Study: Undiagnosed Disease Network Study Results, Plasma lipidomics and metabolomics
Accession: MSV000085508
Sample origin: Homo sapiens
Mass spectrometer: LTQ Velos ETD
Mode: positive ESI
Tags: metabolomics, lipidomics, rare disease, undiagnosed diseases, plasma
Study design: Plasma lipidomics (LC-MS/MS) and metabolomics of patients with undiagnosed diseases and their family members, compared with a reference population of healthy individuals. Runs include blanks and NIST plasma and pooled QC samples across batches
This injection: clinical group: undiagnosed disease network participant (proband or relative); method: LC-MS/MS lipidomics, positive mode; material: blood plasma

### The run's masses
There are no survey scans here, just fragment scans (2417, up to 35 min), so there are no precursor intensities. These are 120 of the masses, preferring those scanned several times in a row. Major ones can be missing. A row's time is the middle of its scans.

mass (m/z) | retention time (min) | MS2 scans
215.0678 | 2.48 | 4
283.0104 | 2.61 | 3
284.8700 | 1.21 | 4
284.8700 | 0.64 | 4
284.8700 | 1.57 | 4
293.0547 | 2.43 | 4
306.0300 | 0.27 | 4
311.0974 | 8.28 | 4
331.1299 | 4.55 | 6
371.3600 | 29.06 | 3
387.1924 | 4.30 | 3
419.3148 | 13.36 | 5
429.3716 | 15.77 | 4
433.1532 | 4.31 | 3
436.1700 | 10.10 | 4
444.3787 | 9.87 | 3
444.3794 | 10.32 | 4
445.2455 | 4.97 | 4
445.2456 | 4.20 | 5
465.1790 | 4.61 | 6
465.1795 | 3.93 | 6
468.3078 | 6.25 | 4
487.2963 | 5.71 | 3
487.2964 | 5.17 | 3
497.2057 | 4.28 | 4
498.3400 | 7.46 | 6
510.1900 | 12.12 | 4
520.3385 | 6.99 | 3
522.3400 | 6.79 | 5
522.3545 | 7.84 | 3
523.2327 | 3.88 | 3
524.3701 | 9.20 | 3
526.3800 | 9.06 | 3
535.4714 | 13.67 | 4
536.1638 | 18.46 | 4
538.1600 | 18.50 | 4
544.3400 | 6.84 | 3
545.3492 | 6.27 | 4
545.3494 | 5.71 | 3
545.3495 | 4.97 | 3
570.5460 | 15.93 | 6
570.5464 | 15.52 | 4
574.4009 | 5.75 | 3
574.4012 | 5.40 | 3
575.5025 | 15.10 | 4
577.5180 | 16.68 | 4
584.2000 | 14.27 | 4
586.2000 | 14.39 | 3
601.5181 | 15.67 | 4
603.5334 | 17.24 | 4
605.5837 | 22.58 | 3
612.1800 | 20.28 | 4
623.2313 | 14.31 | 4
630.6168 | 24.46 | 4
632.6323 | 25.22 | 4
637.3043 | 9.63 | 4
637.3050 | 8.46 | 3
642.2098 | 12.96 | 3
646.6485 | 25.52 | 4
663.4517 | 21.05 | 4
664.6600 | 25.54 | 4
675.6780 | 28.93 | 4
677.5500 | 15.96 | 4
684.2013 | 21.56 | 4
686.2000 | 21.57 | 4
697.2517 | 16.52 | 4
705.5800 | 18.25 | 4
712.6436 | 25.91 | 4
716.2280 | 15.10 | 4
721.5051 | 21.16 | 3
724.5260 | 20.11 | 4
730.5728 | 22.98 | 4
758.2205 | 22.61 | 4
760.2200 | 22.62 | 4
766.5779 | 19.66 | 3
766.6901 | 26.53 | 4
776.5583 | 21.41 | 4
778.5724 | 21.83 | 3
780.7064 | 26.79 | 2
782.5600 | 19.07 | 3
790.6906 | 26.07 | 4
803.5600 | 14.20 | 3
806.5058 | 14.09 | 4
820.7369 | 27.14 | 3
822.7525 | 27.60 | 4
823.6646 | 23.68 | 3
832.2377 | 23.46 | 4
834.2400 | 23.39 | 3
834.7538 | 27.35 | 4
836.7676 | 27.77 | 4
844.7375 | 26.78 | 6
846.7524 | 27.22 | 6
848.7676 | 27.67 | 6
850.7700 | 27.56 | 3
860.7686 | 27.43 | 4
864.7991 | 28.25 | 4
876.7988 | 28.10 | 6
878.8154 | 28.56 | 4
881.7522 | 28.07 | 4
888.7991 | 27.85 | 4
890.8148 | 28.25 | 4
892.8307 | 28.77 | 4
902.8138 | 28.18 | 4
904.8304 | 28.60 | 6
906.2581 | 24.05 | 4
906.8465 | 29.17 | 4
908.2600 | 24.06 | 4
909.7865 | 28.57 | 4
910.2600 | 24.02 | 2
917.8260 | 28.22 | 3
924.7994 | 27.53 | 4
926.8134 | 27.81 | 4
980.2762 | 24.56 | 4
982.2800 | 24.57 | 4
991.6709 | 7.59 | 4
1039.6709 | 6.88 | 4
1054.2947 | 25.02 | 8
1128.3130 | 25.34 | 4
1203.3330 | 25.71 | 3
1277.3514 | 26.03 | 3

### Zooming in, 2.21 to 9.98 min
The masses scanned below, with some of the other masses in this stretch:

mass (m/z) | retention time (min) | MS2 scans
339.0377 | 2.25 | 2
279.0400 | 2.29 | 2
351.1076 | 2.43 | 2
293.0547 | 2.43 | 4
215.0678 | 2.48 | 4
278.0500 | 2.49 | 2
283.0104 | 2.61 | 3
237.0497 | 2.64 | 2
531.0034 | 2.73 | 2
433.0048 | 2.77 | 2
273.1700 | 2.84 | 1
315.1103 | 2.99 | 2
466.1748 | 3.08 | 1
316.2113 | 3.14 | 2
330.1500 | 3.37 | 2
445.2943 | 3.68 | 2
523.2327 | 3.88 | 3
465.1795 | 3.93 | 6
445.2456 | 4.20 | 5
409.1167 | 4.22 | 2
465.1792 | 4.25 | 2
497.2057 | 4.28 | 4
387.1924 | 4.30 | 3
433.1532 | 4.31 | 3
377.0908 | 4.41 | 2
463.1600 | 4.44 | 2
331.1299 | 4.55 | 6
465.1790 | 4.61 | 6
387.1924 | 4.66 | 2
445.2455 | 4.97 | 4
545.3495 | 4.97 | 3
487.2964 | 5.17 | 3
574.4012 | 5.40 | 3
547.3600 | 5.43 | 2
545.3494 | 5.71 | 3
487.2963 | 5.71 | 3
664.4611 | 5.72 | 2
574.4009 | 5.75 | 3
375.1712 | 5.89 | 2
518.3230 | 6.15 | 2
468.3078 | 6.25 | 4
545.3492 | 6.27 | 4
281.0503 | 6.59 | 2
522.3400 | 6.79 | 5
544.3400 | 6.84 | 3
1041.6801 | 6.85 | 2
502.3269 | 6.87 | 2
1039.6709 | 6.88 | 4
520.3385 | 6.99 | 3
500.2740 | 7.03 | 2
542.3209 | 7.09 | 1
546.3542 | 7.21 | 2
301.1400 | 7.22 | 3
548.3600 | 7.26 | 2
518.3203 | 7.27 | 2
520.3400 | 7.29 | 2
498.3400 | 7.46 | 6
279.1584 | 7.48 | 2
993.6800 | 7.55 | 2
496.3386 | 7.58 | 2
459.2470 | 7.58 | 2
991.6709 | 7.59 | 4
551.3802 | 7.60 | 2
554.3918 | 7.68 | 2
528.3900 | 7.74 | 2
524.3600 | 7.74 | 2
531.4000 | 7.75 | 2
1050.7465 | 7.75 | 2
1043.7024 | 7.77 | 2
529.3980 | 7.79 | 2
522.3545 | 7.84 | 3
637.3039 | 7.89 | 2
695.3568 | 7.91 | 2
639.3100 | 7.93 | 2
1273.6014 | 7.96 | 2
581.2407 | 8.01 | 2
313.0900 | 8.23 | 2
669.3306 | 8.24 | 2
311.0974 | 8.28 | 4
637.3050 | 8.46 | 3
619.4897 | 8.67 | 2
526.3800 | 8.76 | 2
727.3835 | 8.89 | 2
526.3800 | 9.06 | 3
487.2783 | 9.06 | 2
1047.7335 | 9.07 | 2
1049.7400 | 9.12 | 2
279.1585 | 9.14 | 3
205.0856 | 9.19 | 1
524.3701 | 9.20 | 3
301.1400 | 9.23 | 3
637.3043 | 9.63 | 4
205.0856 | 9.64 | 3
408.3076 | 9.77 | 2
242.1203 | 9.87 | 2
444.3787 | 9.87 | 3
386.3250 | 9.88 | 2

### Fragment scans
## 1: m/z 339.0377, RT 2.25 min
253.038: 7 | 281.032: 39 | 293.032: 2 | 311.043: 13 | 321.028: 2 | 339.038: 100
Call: Likely metal adduct ion. Confidence 0.63.

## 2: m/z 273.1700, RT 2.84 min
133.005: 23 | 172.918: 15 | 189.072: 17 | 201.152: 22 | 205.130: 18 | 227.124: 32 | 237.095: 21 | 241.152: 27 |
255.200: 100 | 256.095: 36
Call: Not annotated.

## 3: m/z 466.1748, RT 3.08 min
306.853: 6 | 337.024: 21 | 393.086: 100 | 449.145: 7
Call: No confident match or formula.

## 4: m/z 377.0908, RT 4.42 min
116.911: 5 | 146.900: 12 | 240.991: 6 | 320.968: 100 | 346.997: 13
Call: Likely calcium adduct ion: CaC17H21O7+. A better scan would help confirm this. Confidence 0.77.

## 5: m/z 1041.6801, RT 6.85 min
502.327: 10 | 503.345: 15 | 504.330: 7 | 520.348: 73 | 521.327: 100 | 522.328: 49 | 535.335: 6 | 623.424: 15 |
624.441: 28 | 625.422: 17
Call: Best ion formula, uncertain: C52H101N2O14P2+. What was isolated is the M+2 isotope of that ion.

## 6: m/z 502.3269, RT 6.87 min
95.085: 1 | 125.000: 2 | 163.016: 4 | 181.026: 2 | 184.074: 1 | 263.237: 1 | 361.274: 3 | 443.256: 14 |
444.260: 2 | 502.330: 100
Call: Best ion formula, uncertain: C26H49NO6P+. Confidence 0.88.
Annotated peaks:
  95.085 C7H11+
  125.000 C2H6O4P+
  163.016 C5H8O4P+
  181.026 C5H10O5P+
  184.074 C5H15NO4P+
  361.274 C23H37O3+
  443.256 C23H40O6P+ (C3H9N lost)
  502.330 C26H49NO6P+ (precursor)

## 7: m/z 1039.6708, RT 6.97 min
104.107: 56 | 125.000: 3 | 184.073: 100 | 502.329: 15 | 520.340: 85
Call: Best ion formula, uncertain: C52H101N2O14P2+. Confidence 0.84. Likely class: Glycerophospholipids.
Annotated peaks:
  104.107 C5H14NO+
  184.073 C5H15NO4P+
  502.329 C26H49NO6P+

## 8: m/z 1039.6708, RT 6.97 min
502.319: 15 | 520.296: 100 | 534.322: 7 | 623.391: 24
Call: Best ion formula, uncertain: C52H101N2O14P2+. A better scan would help confirm this. Much of the strong signal is not assigned to this ion.

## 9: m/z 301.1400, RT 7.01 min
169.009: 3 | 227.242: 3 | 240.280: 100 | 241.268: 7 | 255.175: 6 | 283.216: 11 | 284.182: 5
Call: Ion formula C16H22NaO4+; adduct and structure open. This ion alone may not settle the call.

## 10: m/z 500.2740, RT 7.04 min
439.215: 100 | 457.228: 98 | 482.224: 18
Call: Ion formula C23H44NNaO7P+; adduct and structure open. A better scan would help confirm this. Much of the strong signal is not assigned to this ion.

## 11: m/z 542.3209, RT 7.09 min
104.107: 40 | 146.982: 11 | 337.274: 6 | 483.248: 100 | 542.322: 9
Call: Ion C26H50NNaO7P+, likely [M+Na]+ of C26H50NO7P; structure open. Confidence 0.97.
Annotated peaks:
  104.107 C5H14NO+
  146.982 C2H5NaO4P+
  337.274 C21H37O3+
  483.248 C23H41NaO7P+ (C3H9N lost)
  542.322 C26H50NNaO7P+ (precursor)

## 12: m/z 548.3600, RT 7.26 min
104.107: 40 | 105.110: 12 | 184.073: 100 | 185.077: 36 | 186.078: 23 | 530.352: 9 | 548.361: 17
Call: Tentatively the lipid LPC 20:3 (C28H52NO7P, [M+H]+). What was isolated is the M+2 isotope of that ion. Confidence 0.55.

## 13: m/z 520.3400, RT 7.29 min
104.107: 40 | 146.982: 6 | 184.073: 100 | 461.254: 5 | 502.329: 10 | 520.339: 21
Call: Ion C26H51NO7P+, likely [M+H]+ of C26H50NO7P; structure open. Confidence 0.96.
Annotated peaks:
  104.107 C5H14NO+
  184.073 C5H15NO4P+
  502.329 C26H49NO6P+ (H2O lost)
  520.339 C26H51NO7P+ (precursor)

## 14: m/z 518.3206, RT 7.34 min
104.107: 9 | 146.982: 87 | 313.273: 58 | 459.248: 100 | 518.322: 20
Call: Tentatively the lipid LPC 16:0 (C24H50NO7P, [M+Na]+). Confidence 0.64.
Annotated peaks:
  104.107 C5H14NO+
  146.982 C2H5NaO4P+
  313.273 C19H37O3+
  459.248 C21H41NaO7P+ (C3H9N lost)
  518.322 C24H50NNaO7P+ (precursor)

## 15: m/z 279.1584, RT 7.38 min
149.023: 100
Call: Tentatively Dibutyl phthalate, CCCCOC(=O)c1ccccc1C(=O)OCCCC or a related isomer (C16H22O4, [M+H]+). Confidence 0.52. Likely class: Benzene and substituted derivatives.
Annotated peaks:
  149.023 C8H5O3+

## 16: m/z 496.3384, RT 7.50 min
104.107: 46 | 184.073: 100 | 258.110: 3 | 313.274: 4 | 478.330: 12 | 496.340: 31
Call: Level 3: LPC 16:0 | C24H50NO7P | [M+H]+.
Annotated peaks:
  104.107 C5H14NO+
  184.073 C5H15NO4P+
  478.330 C24H49NO6P+ (H2O lost)
  496.340 C24H51NO7P+ (precursor)

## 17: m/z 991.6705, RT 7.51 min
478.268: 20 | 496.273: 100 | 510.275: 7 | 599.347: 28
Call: Comes out with scan 16, and the two masses fit one molecule, C24H50NO7P, as [M+H]+ there and [2M+H]+ here. So this ion is probably C48H101N2O14P2+.
Annotated peaks:
  599.347 C28H57O9P2+

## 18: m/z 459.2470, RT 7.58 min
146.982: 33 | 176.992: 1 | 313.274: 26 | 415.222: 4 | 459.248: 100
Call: Tentatively C=COP(=O)(O)OCC(O)COC(=O)CCCCCCCCCCCCCCC or a related isomer (C21H41O7P, [M+Na]+). Confidence 0.51. Likely class: Glycerophospholipids.
Chance of each structure for C21H41O7P [M+Na]+:
  C=COP(=O)(O)OCC(O)COC(=O)CCCCCCCCCCCCCCC 0.25
  CCCCCCCCCCCCCCCC(=O)OCC(O)COP1(=O)OCCO1 (in silico) 0.10
  something else 0.65
Annotated peaks:
  146.982 C2H5NaO4P+
  313.274 C19H37O3+
  415.222 C19H37NaO6P+ (C2H4O lost)
  459.248 C21H41NaO7P+ (precursor)

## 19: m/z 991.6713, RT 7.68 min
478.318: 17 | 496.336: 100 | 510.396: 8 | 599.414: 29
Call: Comes out with scan 16, and the two masses fit one molecule, C24H50NO7P, as [M+H]+ there and [2M+H]+ here. That would make the ion C48H101N2O14P2+.

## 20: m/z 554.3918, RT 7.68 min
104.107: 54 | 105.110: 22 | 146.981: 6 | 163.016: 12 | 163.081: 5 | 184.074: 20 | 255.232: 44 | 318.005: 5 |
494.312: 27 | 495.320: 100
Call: Best ion formula, uncertain: C26H57N3O7P+. A better scan would help confirm this. Confidence 0.71.
Annotated peaks:
  104.107 C5H14NO+
  163.016 C5H8O4P+
  184.074 C5H15NO4P+
  255.232 C16H31O2+
  495.320 C23H48N2O7P+ (C3H9N lost)

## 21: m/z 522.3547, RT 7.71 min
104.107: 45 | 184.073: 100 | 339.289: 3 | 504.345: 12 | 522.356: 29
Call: Fragments are those of a lysophosphatidylcholine. Mass fits LPC 18:1, C26H52NO7P, as [M+H]+.
Annotated peaks:
  104.107 C5H14NO+
  184.073 C5H15NO4P+
  504.345 C26H51NO6P+ (H2O lost)
  522.356 C26H53NO7P+ (precursor)

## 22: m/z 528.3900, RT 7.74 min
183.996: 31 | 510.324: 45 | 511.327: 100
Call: Best ion formula, uncertain: C29H54NO7+. A better scan would help confirm this. Much of the strong signal is not assigned to this ion.

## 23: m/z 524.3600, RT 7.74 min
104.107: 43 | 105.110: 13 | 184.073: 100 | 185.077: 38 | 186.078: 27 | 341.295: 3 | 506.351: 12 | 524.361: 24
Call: Best ion formula, uncertain: C26H53NO7P+. What was isolated is the M+2 isotope of that ion. Confidence 0.78.

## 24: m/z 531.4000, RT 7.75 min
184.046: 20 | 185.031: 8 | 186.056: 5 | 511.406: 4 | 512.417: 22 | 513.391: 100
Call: Mass differences fit H2O to 513.391. Ranked ion formulas (unconfirmed): C28H55N2O7+ 0.27.

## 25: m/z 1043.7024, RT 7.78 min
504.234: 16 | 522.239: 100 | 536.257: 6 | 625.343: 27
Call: Elutes with scan 21, and the two masses fit one molecule, C26H52NO7P, as [M+H]+ there and [2M+H]+ here. The ion is then C52H105N2O14P2+.

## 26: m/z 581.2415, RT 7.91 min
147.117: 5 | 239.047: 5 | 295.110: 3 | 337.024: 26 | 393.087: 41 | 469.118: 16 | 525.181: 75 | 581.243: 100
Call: Mass differences fit C4H8 to 525.181. Fragments with one fitting formula: 147.117 C11H15+. Ranked ion formulas (unconfirmed): C29H43O8P2+ 0.25.

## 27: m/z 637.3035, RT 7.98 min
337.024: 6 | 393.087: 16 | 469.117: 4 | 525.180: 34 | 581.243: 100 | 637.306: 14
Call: Best ion formula, uncertain: C33H51O8P2+. This ion alone may not settle the call. Confidence 0.71.
Annotated peaks:
  337.024 C11H15O8P2+
  393.087 C15H23O8P2+
  525.180 C25H35O8P2+
  581.243 C29H43O8P2+ (C4H8 lost)
  637.306 C33H51O8P2+ (precursor)

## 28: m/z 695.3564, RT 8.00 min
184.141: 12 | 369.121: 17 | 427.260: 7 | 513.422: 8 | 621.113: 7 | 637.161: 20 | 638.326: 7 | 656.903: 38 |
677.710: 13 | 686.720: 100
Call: Best ion formula, uncertain: C35H57N2O8P2+. This ion alone may not settle the call. Much of the strong signal is not assigned to this ion.

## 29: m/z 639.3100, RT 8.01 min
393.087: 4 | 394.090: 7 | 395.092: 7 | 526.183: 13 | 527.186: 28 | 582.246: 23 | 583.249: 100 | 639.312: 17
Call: Mass differences fit C4H8 to 583.249. Ranked ion formulas (unconfirmed): C31H47N2O12+ 0.12.

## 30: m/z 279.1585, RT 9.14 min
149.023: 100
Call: Tentatively Dibutyl phthalate, CCCCOC(=O)c1ccccc1C(=O)OCCCC or a related isomer (C16H22O4, [M+H]+). Confidence 0.52.
Annotated peaks:
  149.023 C8H5O3+

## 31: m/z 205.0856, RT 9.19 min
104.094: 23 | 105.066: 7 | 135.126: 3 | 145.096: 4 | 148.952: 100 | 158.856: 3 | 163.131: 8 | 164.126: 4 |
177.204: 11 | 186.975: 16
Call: Best ion formula, uncertain: C12H13O3+. A better scan would help confirm this. Much of the strong signal is not assigned to this ion.

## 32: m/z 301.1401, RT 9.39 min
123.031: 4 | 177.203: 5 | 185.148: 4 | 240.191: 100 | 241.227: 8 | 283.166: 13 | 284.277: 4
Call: Best ion formula, uncertain: C16H22NaO4+. A better scan would help confirm this.

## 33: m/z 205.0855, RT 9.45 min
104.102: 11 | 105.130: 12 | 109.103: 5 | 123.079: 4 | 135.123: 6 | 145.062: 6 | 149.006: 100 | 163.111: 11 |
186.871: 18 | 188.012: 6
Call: Best ion formula, uncertain: C12H13O3+. A better scan would help confirm this. Much of the strong signal is not assigned to this ion.

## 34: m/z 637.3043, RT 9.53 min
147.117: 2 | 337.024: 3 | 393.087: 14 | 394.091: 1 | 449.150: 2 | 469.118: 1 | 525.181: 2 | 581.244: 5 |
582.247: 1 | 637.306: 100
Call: Mass differences fit C4H8 to 581.244. Fragments with one fitting formula: 147.117 C11H15+.

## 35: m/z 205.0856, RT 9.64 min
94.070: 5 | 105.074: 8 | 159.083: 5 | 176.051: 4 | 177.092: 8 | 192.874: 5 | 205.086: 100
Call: Best ion formula, uncertain: C12H13O3+. A better scan would help confirm this.

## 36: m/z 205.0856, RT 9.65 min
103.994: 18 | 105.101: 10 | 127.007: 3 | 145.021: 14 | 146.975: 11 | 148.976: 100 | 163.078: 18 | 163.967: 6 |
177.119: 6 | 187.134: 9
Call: Best ion formula, uncertain: C12H13O3+. A better scan would help confirm this. Much of the strong signal is not assigned to this ion.

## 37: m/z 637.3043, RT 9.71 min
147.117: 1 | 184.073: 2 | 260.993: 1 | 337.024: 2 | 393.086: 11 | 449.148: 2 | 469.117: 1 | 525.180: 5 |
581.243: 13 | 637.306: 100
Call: Mass differences fit C4H8 to 581.243. Ranked ion formulas (unconfirmed): C29H49O15+ 0.78. If right, neutral C29H48O15, [M+H]+. Assuming C29H49O15+: fragment formulas: 581.243 C25H41O15+, 525.180 C21H33O15+, 469.117 C17H25O15+, 449.148 C15H29O15+, 393.086 C11H21O15+, 147.117 C11H15+.

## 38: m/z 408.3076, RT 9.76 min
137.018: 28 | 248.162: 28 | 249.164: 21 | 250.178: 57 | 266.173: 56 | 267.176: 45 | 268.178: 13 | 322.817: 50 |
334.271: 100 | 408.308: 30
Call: Best ion formula, uncertain: C22H43NNaO4+. This ion alone may not settle the call. Confidence 0.82.
Annotated peaks:
  248.162 C13H23NNaO2+
  250.178 C13H25NNaO2+
  266.173 C13H25NNaO3+
  334.271 C19H37NNaO2+ (C3H6O2 lost)
  408.308 C22H43NNaO4+ (precursor)

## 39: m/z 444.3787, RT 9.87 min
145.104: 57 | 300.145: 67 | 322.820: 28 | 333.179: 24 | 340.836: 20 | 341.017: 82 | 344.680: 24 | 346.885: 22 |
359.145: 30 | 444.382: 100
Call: Best ion formula, uncertain: C24H50N3O4+. A better scan would help confirm this.

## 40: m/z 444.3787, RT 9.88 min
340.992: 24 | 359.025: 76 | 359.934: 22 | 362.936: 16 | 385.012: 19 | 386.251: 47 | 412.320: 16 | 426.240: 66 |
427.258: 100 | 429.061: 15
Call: Best ion formula, uncertain: C24H50N3O4+. A better scan would help confirm this. Much of the strong signal is not assigned to this ion.

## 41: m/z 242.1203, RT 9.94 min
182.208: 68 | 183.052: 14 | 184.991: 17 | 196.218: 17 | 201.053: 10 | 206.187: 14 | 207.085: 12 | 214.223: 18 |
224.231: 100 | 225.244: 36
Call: Best ion formula, uncertain: C12H20NO2S+. A better scan would help confirm this. Much of the strong signal is not assigned to this ion.

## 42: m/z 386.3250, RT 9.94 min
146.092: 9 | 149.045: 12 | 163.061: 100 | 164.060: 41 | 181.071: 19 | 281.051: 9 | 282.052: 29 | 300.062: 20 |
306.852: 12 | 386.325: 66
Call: Best ion formula, uncertain: C22H44NO4+. A better scan would help confirm this. Much of the strong signal is not assigned to this ion.

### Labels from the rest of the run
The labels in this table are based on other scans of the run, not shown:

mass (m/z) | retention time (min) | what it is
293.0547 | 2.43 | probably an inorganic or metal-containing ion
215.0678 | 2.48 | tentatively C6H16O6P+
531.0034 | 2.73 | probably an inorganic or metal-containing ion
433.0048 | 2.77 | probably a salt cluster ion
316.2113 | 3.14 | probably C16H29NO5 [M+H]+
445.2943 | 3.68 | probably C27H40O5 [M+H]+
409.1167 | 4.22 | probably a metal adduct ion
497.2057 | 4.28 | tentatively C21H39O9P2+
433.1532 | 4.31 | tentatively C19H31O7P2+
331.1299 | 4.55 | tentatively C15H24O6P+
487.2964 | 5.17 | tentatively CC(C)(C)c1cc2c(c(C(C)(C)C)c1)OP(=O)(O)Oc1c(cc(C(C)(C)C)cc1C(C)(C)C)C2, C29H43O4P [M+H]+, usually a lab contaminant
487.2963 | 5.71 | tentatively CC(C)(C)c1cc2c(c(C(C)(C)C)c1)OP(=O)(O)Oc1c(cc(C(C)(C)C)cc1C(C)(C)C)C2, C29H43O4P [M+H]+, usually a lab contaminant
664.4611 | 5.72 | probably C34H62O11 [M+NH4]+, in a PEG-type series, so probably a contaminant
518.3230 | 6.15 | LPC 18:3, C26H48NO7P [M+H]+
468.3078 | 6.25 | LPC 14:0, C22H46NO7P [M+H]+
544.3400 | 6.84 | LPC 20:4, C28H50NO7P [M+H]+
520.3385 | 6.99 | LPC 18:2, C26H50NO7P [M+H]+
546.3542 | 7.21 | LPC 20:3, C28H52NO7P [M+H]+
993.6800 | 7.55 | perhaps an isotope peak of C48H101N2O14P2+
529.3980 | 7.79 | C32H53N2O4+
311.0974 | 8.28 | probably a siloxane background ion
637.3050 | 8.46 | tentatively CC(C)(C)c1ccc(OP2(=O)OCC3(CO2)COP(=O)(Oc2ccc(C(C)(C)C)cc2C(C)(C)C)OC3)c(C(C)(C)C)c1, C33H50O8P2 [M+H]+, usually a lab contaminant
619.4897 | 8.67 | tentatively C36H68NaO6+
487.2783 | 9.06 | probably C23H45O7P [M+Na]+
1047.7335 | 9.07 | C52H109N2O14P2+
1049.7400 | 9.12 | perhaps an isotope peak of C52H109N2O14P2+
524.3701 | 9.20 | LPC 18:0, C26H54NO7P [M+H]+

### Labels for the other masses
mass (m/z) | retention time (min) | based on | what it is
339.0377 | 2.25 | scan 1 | probably a metal adduct ion
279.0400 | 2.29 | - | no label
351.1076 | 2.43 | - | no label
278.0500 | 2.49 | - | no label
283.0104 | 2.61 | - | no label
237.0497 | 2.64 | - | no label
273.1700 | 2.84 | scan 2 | no label
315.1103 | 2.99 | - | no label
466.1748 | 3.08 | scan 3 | no label
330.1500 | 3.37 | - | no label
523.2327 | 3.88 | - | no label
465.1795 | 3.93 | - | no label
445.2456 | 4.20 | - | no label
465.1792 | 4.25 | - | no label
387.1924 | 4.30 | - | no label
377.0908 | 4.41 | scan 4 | probably a calcium adduct ion
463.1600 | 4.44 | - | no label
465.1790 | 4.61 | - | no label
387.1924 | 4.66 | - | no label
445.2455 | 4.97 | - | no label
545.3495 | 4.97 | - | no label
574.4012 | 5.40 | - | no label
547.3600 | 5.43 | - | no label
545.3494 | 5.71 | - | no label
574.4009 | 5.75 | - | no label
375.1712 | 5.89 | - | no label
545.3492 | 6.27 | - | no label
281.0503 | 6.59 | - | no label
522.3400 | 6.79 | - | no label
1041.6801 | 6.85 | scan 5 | perhaps an isotope peak of C52H101N2O14P2+
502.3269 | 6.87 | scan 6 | tentatively C26H49NO6P+
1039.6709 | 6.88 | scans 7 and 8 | tentatively C52H101N2O14P2+
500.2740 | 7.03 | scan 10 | probably C23H44NNaO7P+ (the spectrum may be mixed)
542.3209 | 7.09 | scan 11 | probably C26H50NO7P [M+Na]+
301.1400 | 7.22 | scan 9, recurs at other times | probably C16H22NaO4+ (perhaps background, or a peak's tail)
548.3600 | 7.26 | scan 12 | perhaps an isotope peak of C28H53NO7P+
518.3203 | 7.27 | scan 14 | tentatively LPC 16:0, C24H50NO7P [M+Na]+
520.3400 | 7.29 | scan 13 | probably C26H50NO7P [M+H]+
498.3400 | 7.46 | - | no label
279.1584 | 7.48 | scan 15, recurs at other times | tentatively Dibutyl phthalate or an isomer, C16H22O4 [M+H]+, usually a lab contaminant (perhaps background, or a peak's tail)
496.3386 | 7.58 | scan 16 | LPC 16:0, C24H50NO7P [M+H]+
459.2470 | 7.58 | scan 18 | tentatively C=COP(=O)(O)OCC(O)COC(=O)CCCCCCCCCCCCCCC or an isomer, C21H41O7P [M+Na]+
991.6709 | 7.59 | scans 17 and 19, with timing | probably [2M+H]+ of the molecule that gives 496.3386 (LPC 16:0)
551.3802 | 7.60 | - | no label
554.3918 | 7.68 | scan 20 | tentatively C26H57N3O7P+
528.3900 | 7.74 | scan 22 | tentatively C29H54NO7+ (the spectrum may be mixed)
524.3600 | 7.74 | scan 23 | perhaps an isotope peak of C26H53NO7P+
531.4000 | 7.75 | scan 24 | no label
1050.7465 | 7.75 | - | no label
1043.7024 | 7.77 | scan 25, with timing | probably [2M+H]+ of the molecule that gives 522.3545 (LPC 18:1)
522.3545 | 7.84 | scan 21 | LPC 18:1, C26H52NO7P [M+H]+
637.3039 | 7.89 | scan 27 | tentatively C33H51O8P2+
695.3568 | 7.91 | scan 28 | tentatively C35H57N2O8P2+ (the spectrum may be mixed)
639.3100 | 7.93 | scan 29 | no label
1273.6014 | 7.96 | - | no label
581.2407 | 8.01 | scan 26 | no label
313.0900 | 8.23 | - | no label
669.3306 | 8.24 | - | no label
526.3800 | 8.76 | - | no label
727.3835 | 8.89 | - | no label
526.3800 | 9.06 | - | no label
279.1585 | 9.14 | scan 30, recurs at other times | tentatively Dibutyl phthalate or an isomer, C16H22O4 [M+H]+, usually a lab contaminant (perhaps background, or a peak's tail)
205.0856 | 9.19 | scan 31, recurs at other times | tentatively C12H13O3+ (the spectrum may be mixed) (perhaps background, or a peak's tail)
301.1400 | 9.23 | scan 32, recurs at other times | tentatively C16H22NaO4+ (perhaps background, or a peak's tail)
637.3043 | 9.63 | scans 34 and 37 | no label
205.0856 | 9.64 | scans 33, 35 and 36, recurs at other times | tentatively C12H13O3+ (the spectrum may be mixed) (perhaps background, or a peak's tail)
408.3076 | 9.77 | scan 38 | tentatively C22H43NNaO4+
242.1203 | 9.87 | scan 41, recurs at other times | tentatively C12H20NO2S+ (the spectrum may be mixed) (perhaps background, or a peak's tail)
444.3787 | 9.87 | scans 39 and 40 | tentatively C24H50N3O4+
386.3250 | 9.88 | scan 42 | tentatively C22H44NO4+ (the spectrum may be mixed)

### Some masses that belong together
- At 7.58 min, 2 masses probably come from one molecule, LPC 16:0 (C24H50NO7P): 496.3386 [M+H]+ and 991.6709 [2M+H]+.
- At 7.84 min, 2 masses probably come from one molecule, LPC 18:1 (C26H52NO7P): 522.3545 [M+H]+ and 1043.7024 [2M+H]+.